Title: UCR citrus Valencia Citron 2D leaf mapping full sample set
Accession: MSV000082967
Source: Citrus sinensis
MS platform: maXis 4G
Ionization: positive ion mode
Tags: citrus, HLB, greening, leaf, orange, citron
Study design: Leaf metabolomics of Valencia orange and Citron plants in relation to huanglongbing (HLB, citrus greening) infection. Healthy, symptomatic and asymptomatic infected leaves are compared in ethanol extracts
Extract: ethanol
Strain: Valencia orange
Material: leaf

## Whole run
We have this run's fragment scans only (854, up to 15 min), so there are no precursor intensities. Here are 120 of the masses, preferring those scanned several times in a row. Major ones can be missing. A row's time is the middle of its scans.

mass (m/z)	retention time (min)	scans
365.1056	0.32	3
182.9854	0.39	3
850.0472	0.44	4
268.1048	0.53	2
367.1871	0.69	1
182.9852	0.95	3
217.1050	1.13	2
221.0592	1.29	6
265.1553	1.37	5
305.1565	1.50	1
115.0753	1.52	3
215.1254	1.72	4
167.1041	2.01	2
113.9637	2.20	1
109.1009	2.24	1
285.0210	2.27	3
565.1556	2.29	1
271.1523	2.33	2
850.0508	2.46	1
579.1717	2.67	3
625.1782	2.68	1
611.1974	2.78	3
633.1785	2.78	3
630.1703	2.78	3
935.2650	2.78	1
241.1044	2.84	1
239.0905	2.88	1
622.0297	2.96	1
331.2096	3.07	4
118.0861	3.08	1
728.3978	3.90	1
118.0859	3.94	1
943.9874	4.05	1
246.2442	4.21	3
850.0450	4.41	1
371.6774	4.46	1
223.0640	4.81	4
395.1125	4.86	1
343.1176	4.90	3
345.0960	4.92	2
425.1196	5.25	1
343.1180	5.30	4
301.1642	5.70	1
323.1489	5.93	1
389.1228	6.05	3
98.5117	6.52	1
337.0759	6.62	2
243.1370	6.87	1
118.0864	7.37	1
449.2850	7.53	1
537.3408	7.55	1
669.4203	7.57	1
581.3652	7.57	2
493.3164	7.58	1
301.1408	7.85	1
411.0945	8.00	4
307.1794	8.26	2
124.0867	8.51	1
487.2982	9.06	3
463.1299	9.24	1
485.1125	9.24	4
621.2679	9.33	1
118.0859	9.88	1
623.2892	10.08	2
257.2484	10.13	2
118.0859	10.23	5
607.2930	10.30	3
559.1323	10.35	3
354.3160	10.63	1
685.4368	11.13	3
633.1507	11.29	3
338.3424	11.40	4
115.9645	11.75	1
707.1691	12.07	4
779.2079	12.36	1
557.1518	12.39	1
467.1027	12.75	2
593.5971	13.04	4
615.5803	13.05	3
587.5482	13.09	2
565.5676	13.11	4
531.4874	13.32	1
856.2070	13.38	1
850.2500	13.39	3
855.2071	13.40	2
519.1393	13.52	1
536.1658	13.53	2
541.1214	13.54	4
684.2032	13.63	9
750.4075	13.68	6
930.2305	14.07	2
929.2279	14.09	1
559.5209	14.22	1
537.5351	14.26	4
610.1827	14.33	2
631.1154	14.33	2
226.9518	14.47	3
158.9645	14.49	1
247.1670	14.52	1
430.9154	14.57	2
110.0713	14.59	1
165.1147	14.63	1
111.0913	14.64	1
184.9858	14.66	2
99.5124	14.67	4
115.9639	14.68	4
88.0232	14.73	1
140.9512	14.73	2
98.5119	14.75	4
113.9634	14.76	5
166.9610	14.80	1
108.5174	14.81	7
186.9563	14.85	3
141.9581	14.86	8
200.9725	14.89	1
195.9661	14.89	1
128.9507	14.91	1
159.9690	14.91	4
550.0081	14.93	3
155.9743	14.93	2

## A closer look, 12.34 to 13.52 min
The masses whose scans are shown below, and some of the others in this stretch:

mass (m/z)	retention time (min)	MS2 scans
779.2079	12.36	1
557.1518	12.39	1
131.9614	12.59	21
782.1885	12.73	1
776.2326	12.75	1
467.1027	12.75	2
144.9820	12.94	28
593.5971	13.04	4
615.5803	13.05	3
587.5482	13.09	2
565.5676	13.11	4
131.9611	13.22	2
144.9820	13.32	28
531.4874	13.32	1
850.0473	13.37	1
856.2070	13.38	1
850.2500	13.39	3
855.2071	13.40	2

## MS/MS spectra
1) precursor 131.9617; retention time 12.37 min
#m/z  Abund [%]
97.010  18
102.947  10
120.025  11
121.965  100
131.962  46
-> Likely inorganic or metal-containing ion. This scan alone may not settle the call.

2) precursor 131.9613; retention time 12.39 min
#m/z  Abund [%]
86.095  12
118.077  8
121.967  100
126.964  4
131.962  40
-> Likely inorganic or metal-containing ion. This scan alone may not settle the call.

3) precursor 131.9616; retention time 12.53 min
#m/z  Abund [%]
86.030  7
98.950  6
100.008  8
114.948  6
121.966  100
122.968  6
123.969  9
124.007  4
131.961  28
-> Likely inorganic or metal-containing ion. This scan alone may not settle the call.

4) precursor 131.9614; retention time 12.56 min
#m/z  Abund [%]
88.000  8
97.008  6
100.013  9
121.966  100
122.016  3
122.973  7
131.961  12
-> Likely inorganic or metal-containing ion.

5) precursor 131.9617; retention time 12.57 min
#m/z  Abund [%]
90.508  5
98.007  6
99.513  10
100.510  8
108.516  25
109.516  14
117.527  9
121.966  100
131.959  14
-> Likely inorganic or metal-containing ion. This scan alone may not settle the call.

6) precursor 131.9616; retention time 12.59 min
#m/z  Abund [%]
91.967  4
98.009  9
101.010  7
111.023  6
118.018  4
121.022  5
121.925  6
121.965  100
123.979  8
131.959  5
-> Likely inorganic or metal-containing ion.

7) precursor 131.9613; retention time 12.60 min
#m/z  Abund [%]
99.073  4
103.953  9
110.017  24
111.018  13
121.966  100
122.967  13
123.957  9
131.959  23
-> Likely inorganic or metal-containing ion.

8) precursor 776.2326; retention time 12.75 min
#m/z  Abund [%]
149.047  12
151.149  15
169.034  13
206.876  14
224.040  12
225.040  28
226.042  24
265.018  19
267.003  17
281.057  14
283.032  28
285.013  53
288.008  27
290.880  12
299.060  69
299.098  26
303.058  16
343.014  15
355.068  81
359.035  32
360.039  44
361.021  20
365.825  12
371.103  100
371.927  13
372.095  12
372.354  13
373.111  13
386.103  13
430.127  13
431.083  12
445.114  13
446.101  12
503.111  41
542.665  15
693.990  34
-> Likely siloxane background ion. This scan alone may not settle the call.

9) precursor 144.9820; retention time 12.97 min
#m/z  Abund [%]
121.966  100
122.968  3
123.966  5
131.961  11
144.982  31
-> Likely inorganic or metal-containing ion.

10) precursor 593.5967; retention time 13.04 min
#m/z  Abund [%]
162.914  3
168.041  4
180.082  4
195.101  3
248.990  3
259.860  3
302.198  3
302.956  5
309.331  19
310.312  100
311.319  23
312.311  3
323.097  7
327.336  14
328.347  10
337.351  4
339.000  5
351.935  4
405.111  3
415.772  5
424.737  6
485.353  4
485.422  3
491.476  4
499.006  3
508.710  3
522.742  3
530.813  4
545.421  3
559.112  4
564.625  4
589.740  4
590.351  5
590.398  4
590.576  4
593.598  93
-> Likely formula C38H76N2O2 ([M+H]+, ion C38H77N2O2+).
Peak assignments:
- 310.312 C20H40NO+
- 327.336 C20H43N2O+
- 593.598 C38H77N2O2+ (precursor)
Ranked candidates for C38H76N2O2 [M+H]+:
- CCCCCCCCCCCCCCCCCC(=O)NCCNC(=O)CCCCCCCCCCCCCCCCC 44%
- CC(C)CCCCCCCCCCCCCCC(=O)NCCNC(=O)CCCCCCCCCCCCCCC(C)C 10%
- CCCCCCCCCCCCCCCC(C)C(=O)NCCNC(=O)C(C)CCCCCCCCCCCCCCC 4%
- something else 42%

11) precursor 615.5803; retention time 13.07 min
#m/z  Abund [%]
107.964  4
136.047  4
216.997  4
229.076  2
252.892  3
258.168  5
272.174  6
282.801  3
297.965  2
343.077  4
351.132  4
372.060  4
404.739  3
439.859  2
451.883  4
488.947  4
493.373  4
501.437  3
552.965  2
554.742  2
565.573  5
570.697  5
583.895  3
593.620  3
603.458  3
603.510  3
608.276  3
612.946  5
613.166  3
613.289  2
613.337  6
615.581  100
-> Appears at about the same time as scan 10, and together they fit one molecule, C38H76N2O2, as [M+H]+ there and [M+Na]+ here. So this ion is probably C38H76N2NaO2+.

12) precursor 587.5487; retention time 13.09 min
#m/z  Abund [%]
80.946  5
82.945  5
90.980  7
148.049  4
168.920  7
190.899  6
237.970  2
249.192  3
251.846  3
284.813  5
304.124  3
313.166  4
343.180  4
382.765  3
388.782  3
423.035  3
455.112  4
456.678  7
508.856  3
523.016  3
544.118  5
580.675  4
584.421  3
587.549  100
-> Composition C36H72N2NaO2+; not identified further. This ion alone may not settle the call.

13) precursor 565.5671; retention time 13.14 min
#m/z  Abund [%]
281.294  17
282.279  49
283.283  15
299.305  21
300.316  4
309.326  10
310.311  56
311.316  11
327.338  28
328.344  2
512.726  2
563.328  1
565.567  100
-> [M+H]+ of C36H72N2O2; probably N-[2-(hexadecanoylamino)ethyl]octadecanamide, CCCCCCCCCCCCCCCCCC(=O)NCCNC(=O)CCCCCCCCCCCCCCC or a near isomer.
Peak assignments:
- 281.294 C18H37N2+
- 282.279 C18H36NO+
- 299.305 C18H39N2O+
- 309.326 C20H41N2+
- 310.311 C20H40NO+
- 327.338 C20H43N2O+
- 565.567 C36H73N2O2+ (precursor)

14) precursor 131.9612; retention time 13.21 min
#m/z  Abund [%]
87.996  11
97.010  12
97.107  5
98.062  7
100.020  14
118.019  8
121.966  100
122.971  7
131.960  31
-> Likely inorganic or metal-containing ion. This scan alone may not settle the call.

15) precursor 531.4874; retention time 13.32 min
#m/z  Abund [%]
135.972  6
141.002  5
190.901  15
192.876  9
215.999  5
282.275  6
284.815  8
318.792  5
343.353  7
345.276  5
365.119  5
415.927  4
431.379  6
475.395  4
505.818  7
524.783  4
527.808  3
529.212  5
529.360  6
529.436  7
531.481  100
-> Composition C32H64N2NaO2+; not identified further. This ion alone may not settle the call.

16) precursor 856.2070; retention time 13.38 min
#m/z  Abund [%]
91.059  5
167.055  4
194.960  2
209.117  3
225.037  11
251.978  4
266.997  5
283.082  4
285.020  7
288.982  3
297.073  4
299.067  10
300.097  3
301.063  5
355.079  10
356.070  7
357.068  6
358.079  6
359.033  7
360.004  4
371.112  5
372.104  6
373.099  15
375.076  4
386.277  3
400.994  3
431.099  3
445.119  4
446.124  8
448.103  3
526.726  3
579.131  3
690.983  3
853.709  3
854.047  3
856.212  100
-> Ion formula probably C42H40NaO18+. What was isolated is the M+1 isotope of that ion.

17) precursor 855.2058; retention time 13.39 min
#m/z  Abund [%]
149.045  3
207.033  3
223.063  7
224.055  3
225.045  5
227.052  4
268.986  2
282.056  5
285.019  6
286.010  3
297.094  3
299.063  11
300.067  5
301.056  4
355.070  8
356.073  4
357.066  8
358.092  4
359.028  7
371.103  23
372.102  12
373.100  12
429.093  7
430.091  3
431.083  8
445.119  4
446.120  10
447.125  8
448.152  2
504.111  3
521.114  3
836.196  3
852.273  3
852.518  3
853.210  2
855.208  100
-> Ion formula probably C42H40NaO18+. This scan alone may not settle the call.
Peak assignments:
- 149.045 C5H9O5+
- 227.052 C8H12NaO6+
- 301.056 C12H13O9+
- 855.208 C42H40NaO18+ (precursor)

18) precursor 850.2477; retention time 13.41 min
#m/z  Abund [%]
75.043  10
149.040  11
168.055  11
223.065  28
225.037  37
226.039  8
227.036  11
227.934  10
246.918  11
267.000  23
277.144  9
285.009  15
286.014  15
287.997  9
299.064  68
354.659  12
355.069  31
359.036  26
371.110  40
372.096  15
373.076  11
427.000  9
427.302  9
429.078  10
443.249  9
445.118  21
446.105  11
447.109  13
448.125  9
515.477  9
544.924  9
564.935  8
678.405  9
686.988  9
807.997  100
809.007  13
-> Likely siloxane background ion. This scan alone may not settle the call.

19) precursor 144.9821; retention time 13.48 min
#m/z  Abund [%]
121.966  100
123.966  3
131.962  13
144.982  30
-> Likely inorganic or metal-containing ion.

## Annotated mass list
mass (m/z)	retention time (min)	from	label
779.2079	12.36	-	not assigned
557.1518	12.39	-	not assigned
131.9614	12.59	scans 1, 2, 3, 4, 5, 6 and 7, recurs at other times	probably an inorganic or metal-containing ion (perhaps background, or a peak's tail)
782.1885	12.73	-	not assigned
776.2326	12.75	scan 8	probably a siloxane background ion
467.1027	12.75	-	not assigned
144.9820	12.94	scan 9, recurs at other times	probably an inorganic or metal-containing ion (perhaps background, or a peak's tail)
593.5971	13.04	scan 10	probably C38H76N2O2 [M+H]+
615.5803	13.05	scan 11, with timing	probably [M+Na]+ of the molecule that gives 593.5971 (C38H76N2O2)
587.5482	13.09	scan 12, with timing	probably [M+Na]+ of the molecule that gives 565.5676 (likely N-[2-(hexadecanoylamino)ethyl]octadecanamide or an isomer), usually a lab contaminant
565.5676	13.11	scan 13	likely N-[2-(hexadecanoylamino)ethyl]octadecanamide or an isomer, C36H72N2O2 [M+H]+, usually a lab contaminant
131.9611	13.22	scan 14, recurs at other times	probably an inorganic or metal-containing ion (perhaps background, or a peak's tail)
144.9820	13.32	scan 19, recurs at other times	probably an inorganic or metal-containing ion (perhaps background, or a peak's tail)
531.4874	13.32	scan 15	probably C32H64N2NaO2+
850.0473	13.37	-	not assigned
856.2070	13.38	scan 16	perhaps an isotope peak of C42H40NaO18+
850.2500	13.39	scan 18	probably a siloxane background ion
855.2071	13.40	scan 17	tentatively C42H40NaO18+

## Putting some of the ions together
- At 13.04 min, 2 masses probably come from one molecule, C38H76N2O2: 593.5971 [M+H]+ and 615.5803 [M+Na]+.
- At 13.11 min, 2 masses probably come from one molecule, likely N-[2-(hexadecanoylamino)ethyl]octadecanamide or an isomer (C36H72N2O2), usually a lab contaminant: 565.5676 [M+H]+ and 587.5482 [M+Na]+.